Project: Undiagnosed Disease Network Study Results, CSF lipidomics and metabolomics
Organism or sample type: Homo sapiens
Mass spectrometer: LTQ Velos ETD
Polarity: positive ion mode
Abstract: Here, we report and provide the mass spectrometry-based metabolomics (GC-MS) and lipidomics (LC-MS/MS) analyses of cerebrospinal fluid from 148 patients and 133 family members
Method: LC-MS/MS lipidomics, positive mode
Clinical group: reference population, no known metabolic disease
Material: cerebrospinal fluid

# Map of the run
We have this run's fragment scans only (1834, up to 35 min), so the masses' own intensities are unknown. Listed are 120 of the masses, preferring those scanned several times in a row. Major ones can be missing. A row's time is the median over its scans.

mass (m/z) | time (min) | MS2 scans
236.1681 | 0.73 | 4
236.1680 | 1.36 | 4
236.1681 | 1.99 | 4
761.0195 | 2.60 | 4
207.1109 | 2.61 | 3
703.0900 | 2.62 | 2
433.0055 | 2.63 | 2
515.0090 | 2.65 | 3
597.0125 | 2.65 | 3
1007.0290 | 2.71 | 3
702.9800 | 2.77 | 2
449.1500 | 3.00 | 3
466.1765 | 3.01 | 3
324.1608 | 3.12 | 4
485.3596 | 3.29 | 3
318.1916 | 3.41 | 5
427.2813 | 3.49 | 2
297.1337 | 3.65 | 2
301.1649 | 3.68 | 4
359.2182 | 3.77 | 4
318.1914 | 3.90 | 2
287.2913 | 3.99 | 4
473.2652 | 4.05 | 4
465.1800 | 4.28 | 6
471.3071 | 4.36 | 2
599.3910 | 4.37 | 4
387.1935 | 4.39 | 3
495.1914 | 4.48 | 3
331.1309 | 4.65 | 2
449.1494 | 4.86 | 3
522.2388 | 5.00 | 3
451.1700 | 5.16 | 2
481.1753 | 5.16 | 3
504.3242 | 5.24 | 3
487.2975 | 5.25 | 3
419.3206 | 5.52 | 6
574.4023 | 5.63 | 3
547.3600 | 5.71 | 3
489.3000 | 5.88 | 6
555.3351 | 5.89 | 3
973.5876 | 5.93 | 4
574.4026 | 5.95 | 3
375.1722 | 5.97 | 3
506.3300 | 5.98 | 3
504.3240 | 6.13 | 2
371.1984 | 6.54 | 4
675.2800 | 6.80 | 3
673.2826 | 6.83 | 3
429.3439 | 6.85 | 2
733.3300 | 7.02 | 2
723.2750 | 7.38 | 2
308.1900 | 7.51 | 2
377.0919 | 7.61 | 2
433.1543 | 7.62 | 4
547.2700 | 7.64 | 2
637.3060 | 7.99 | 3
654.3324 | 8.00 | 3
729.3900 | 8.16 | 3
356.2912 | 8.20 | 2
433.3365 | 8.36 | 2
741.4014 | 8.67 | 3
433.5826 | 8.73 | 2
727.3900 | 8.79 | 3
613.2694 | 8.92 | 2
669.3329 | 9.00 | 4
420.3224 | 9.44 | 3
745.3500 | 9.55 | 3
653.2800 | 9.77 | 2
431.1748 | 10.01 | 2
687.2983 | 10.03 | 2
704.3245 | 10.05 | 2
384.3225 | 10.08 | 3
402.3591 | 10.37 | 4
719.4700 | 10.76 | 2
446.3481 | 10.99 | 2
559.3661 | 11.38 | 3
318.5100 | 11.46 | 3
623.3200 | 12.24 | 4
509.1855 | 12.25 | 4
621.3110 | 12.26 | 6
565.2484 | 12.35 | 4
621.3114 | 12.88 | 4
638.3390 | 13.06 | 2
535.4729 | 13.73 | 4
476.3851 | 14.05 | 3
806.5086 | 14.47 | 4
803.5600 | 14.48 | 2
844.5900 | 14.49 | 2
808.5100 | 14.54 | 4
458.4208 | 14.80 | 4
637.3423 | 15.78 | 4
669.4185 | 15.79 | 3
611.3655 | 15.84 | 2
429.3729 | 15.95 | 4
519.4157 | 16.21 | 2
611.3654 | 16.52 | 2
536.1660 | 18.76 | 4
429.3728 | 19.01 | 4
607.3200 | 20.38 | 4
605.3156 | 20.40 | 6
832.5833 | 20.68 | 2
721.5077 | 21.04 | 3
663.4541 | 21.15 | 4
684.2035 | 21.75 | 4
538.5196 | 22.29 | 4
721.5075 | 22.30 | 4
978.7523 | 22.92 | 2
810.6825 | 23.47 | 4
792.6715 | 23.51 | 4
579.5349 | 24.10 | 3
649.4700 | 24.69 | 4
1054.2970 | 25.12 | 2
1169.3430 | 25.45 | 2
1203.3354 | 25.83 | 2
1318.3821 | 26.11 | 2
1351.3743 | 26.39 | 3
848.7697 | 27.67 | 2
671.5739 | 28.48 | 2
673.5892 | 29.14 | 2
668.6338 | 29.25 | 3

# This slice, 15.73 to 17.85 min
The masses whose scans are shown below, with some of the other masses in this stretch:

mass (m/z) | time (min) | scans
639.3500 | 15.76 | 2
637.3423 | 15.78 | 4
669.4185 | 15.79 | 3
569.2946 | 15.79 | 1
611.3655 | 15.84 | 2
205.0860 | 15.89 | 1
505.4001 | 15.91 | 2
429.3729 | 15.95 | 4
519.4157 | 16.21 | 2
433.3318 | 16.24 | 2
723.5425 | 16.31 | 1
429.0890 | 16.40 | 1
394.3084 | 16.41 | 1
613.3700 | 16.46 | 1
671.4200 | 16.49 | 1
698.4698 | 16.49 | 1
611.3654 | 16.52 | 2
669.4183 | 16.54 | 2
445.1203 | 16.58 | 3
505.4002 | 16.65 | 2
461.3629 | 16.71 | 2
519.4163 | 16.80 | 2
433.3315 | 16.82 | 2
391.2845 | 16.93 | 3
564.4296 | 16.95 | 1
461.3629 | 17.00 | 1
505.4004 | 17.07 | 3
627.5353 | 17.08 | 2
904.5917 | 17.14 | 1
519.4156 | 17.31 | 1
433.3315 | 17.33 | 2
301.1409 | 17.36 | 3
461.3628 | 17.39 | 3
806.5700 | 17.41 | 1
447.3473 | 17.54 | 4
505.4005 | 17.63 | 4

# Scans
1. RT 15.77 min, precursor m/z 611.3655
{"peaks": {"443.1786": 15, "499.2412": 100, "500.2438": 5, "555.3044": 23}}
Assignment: Ion formula probably C40H52O3P+. Likely class: Benzene and substituted derivatives.
Peak assignments: 443.1786 = C28H28O3P+ | 499.2412 = C32H36O3P+ | 555.3044 = C36H44O3P+ loss of C4H8
Possible structures for C40H51O3P [M+H]+ (probability): CC(C)(C)c1ccc(OP(Oc2ccc(-c3ccccc3)cc2)Oc2ccc(C(C)(C)C)cc2C(C)(C)C)c(C(C)(C)C)c1 (in silico) 0.10 | none of these 0.90

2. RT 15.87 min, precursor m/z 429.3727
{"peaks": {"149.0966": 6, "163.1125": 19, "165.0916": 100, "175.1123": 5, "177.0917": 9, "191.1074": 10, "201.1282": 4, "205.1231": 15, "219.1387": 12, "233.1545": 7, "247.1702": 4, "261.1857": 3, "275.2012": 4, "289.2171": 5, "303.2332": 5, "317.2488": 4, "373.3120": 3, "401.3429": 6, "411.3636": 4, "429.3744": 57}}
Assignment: The ion is C29H49O2+. Likely class: Prenol lipids.
Peak assignments: 149.0966 = C10H13O+ | 163.1125 = C11H15O+ | 165.0916 = C10H13O2+ | 175.1123 = C12H15O+ | 177.0917 = C11H13O2+ | 191.1074 = C12H15O2+ | 205.1231 = C13H17O2+ | 219.1387 = C14H19O2+ | 233.1545 = C15H21O2+ | 247.1702 = C16H23O2+ | 275.2012 = C18H27O2+ | 289.2171 = C19H29O2+ | 303.2332 = C20H31O2+ | 401.3429 = C27H45O2+ loss of C2H4 | 411.3636 = C29H47O+ loss of H2O | 429.3744 = precursor

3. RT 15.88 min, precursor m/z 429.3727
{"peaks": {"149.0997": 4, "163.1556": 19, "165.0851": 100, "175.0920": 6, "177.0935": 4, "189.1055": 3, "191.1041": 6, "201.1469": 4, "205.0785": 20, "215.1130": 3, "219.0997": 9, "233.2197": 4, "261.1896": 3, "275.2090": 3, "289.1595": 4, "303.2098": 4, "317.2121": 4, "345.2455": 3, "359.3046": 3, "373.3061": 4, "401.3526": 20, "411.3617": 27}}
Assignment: Ion formula probably C29H49O2+. Some main peaks are unassigned, so the spectrum may be mixed.

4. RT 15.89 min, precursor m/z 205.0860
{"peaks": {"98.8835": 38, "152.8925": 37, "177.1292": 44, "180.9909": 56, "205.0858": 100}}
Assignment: Ion formula probably C12H13O3+.

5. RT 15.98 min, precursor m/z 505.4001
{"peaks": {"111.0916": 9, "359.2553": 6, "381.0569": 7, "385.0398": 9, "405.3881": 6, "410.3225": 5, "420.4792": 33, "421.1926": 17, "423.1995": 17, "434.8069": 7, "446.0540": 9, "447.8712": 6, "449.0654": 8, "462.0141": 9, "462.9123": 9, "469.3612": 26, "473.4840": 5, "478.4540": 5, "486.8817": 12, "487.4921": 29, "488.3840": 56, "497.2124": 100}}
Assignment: Ion formula probably C30H53N2O4+. A better scan would help confirm this. Some main peaks are unassigned, so the spectrum may be mixed.

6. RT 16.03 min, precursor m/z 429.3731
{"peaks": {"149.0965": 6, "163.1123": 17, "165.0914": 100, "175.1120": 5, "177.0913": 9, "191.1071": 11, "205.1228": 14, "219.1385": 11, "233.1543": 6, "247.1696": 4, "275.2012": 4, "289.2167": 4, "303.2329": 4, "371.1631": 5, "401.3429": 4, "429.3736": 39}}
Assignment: The ion is C29H49O2+. Likely class: Prenol lipids.
Peak assignments: 149.0965 = C10H13O+ | 163.1123 = C11H15O+ | 165.0914 = C10H13O2+ | 175.1120 = C12H15O+ | 177.0913 = C11H13O2+ | 191.1071 = C12H15O2+ | 205.1228 = C13H17O2+ | 219.1385 = C14H19O2+ | 233.1543 = C15H21O2+ | 247.1696 = C16H23O2+ | 289.2167 = C19H29O2+ | 303.2329 = C20H31O2+ | 401.3429 = C27H45O2+ loss of C2H4 | 429.3736 = precursor

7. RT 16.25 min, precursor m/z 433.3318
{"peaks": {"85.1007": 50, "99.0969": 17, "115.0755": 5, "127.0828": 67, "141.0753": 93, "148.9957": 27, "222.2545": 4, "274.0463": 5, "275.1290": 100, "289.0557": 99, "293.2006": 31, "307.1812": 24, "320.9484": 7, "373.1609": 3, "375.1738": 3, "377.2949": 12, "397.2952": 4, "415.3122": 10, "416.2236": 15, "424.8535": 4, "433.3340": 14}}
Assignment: Ion formula probably C27H45O4+. A better scan would help confirm this. Some main peaks are unassigned, so the spectrum may be mixed.

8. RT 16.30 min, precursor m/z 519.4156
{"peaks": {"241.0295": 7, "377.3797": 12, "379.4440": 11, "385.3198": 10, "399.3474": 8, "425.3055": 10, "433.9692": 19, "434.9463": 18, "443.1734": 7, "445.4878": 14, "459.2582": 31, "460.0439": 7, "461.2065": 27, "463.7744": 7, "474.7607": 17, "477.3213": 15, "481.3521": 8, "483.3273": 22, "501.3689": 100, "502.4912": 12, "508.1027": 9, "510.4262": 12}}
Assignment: Ion formula probably C31H55N2O4+. A better scan would help confirm this. Some main peaks are unassigned, so the spectrum may be mixed.

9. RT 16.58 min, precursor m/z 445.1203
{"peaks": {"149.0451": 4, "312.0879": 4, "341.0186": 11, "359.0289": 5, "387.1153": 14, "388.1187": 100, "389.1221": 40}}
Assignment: Likely metal adduct ion.

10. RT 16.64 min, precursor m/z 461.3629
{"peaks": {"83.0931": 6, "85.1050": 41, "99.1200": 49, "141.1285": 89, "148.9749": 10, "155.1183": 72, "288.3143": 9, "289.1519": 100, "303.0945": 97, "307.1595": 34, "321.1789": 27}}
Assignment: The ion is C29H49O4+. A better scan would help confirm this. Some main peaks are unassigned, so the spectrum may be mixed.

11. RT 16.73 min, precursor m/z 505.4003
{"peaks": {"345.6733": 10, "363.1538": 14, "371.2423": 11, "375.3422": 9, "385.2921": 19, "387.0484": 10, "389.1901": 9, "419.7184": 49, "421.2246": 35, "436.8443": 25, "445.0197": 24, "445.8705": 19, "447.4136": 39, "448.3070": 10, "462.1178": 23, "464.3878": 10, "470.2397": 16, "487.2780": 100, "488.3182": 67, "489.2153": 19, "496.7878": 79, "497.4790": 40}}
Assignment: Ion formula probably C30H53N2O4+. A better scan would help confirm this. Some main peaks are unassigned, so the spectrum may be mixed.

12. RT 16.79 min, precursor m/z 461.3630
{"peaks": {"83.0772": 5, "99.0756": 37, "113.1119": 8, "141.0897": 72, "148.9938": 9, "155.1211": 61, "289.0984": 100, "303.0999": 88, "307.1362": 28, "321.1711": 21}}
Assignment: Ion formula probably C29H49O4+. A better scan would help confirm this. Some main peaks are unassigned, so the spectrum may be mixed.

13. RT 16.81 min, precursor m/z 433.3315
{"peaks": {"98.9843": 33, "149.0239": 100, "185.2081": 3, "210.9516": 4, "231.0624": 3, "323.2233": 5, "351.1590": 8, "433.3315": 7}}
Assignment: Ion formula probably C27H45O4+.
Peak assignments: 149.0239 = C8H5O3+ | 323.2233 = C19H31O4+ | 433.3315 = precursor
Possible structures for C27H44O4 [M+H]+ (probability): 2-O-decyl 1-O-nonyl benzene-1,2-dicarboxylate, CCCCCCCCCCOC(=O)c1ccccc1C(=O)OCCCCCCCCC 0.16 | none of these 0.84

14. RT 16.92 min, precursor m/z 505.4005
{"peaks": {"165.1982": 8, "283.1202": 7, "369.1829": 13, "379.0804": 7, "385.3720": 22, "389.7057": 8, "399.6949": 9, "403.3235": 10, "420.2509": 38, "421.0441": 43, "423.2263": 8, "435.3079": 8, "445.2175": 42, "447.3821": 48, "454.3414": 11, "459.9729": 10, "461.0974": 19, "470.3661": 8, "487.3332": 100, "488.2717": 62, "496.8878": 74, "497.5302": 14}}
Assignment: Ion formula probably C30H53N2O4+. A better scan would help confirm this. Some main peaks are unassigned, so the spectrum may be mixed.

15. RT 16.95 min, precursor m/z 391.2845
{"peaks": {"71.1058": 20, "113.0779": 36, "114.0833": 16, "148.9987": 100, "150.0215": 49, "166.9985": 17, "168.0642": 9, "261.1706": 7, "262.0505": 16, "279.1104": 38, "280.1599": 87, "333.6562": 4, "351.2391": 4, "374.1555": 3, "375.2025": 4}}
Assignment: Ion formula probably C24H39O4+. A better scan would help confirm this. Some main peaks are unassigned, so the spectrum may be mixed.

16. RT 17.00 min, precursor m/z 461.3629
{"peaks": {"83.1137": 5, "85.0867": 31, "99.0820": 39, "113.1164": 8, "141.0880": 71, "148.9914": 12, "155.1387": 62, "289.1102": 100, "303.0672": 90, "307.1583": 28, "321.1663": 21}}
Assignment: Ion formula probably C29H49O4+. A better scan would help confirm this. Some main peaks are unassigned, so the spectrum may be mixed.

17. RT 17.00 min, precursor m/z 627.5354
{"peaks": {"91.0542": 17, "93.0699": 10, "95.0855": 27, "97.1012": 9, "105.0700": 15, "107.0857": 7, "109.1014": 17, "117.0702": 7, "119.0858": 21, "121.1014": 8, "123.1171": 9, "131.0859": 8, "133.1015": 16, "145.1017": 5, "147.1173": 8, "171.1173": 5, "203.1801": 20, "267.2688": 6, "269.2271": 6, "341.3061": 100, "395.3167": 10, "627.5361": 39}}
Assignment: Ion formula probably C41H71O4+.
Peak assignments: 91.0542 = C7H7+ | 93.0699 = C7H9+ | 95.0855 = C7H11+ | 97.1012 = C7H13+ | 105.0700 = C8H9+ | 107.0857 = C8H11+ | 109.1014 = C8H13+ | 117.0702 = C9H9+ | 119.0858 = C9H11+ | 121.1014 = C9H13+ | 123.1171 = C9H15+ | 131.0859 = C10H11+ | 133.1015 = C10H13+ | 145.1017 = C11H13+ | 147.1173 = C11H15+ | 171.1173 = C13H15+ | 203.1801 = C15H23+ | 267.2688 = C18H35O+ | 269.2271 = C20H29+ | 341.3061 = C21H41O3+ | 395.3167 = C24H43O4+ | 627.5361 = precursor

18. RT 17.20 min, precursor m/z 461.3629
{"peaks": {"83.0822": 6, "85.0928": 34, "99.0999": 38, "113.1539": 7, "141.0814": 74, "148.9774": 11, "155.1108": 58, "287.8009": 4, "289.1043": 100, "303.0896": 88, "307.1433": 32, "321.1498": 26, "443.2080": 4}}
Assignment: Ion formula probably C29H49O4+. A better scan would help confirm this. Some main peaks are unassigned, so the spectrum may be mixed.

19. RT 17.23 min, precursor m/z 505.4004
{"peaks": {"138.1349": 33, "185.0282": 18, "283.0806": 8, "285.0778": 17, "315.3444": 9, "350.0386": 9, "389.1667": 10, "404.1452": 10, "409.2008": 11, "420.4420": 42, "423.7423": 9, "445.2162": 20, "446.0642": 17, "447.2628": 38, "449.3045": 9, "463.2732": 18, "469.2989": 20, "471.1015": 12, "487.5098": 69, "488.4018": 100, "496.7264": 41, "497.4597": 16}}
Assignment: Ion formula probably C30H53N2O4+. A better scan would help confirm this. Some main peaks are unassigned, so the spectrum may be mixed.

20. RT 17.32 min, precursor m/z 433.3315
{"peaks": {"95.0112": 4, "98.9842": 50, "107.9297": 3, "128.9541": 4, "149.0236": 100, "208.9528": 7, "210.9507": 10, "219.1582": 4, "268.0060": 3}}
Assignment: Ion formula probably C27H45O4+.
Peak assignments: 149.0236 = C8H5O3+
Possible structures for C27H44O4 [M+H]+ (probability): 2-O-decyl 1-O-nonyl benzene-1,2-dicarboxylate, CCCCCCCCCCOC(=O)c1ccccc1C(=O)OCCCCCCCCC 0.16 | none of these 0.84

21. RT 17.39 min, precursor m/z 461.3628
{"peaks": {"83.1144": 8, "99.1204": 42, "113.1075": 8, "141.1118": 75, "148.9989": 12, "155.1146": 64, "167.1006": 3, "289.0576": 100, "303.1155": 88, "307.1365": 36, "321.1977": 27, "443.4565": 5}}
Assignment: The ion is C29H49O4+. A better scan would help confirm this. Some main peaks are unassigned, so the spectrum may be mixed.

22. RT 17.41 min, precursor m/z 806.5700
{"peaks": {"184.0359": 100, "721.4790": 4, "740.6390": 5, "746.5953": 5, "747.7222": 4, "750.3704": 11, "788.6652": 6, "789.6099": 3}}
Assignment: Ion formula probably C46H81NO8P+.

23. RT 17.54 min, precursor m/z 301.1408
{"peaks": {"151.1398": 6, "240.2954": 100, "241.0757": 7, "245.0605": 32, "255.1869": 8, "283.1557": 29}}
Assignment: Ion formula probably C16H22NaO4+. A better scan would help confirm this.

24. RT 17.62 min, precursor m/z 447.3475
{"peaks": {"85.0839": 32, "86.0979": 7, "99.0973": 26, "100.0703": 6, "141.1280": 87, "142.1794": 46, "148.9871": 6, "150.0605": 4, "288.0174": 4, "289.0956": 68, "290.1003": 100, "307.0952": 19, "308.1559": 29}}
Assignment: Ion formula probably C28H47O4+. Some main peaks are unassigned, so the spectrum may be mixed.

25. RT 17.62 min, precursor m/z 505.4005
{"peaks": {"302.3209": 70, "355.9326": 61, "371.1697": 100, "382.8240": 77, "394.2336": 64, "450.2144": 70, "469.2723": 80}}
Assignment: Ion formula probably C30H53N2O4+. A better scan would help confirm this.

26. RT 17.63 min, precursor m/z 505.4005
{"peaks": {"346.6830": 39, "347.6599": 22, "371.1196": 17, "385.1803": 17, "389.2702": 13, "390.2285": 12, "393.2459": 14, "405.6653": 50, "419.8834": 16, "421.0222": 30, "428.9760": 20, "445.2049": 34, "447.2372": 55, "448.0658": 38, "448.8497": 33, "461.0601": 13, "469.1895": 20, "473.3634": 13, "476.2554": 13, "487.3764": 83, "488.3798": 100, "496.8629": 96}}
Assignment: Ion formula probably C30H53N2O4+. A better scan would help confirm this.

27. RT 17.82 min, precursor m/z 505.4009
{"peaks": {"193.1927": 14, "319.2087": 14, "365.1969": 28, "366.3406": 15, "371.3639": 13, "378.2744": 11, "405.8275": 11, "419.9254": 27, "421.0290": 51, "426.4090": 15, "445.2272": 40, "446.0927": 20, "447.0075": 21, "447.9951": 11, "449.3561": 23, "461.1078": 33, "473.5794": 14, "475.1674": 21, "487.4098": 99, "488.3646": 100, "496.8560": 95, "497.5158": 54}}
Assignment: Ion formula probably C30H53N2O4+. A better scan would help confirm this. Some main peaks are unassigned, so the spectrum may be mixed.

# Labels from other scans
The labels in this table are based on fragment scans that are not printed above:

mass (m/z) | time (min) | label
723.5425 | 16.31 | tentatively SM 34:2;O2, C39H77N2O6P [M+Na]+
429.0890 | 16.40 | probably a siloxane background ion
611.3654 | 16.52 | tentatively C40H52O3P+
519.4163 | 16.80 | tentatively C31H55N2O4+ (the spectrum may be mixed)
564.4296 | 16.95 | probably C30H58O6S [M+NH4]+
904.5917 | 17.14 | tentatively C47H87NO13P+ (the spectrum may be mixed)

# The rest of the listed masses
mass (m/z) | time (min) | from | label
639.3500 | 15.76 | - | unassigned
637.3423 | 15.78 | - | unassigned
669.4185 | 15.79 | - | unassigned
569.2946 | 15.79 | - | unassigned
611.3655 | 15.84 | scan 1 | tentatively C40H52O3P+
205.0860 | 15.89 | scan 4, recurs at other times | tentatively C12H13O3+ (perhaps background, or a peak's tail)
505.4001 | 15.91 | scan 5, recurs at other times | tentatively C30H53N2O4+ (the spectrum may be mixed) (perhaps background, or a peak's tail)
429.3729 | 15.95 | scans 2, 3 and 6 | C29H49O2+
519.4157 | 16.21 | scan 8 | tentatively C31H55N2O4+ (the spectrum may be mixed)
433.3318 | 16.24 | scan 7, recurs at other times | tentatively C27H45O4+ (the spectrum may be mixed) (perhaps background, or a peak's tail)
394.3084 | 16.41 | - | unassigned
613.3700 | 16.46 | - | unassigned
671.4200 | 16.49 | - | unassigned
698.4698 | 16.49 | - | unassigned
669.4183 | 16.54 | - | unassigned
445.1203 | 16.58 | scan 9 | probably a metal adduct ion
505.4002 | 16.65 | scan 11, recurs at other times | tentatively C30H53N2O4+ (the spectrum may be mixed) (perhaps background, or a peak's tail)
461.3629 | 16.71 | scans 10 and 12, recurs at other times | probably C29H49O4+ (the spectrum may be mixed) (perhaps background, or a peak's tail)
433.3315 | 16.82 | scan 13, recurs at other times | tentatively C27H45O4+ (perhaps background, or a peak's tail)
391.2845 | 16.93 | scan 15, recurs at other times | tentatively C24H39O4+ (the spectrum may be mixed) (perhaps background, or a peak's tail)
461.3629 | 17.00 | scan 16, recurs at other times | tentatively C29H49O4+ (the spectrum may be mixed) (perhaps background, or a peak's tail)
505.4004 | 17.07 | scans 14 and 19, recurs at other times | tentatively C30H53N2O4+ (the spectrum may be mixed) (perhaps background, or a peak's tail)
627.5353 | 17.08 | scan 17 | tentatively C41H71O4+
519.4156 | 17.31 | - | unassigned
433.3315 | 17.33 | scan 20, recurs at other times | tentatively C27H45O4+ (perhaps background, or a peak's tail)
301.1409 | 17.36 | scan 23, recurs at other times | tentatively C16H22NaO4+ (perhaps background, or a peak's tail)
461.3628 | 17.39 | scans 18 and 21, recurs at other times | tentatively C29H49O4+ (the spectrum may be mixed) (perhaps background, or a peak's tail)
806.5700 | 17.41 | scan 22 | tentatively C46H81NO8P+
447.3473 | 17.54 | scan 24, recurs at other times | tentatively C28H47O4+ (the spectrum may be mixed) (perhaps background, or a peak's tail)
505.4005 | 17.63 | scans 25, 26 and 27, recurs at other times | tentatively C30H53N2O4+ (perhaps background, or a peak's tail)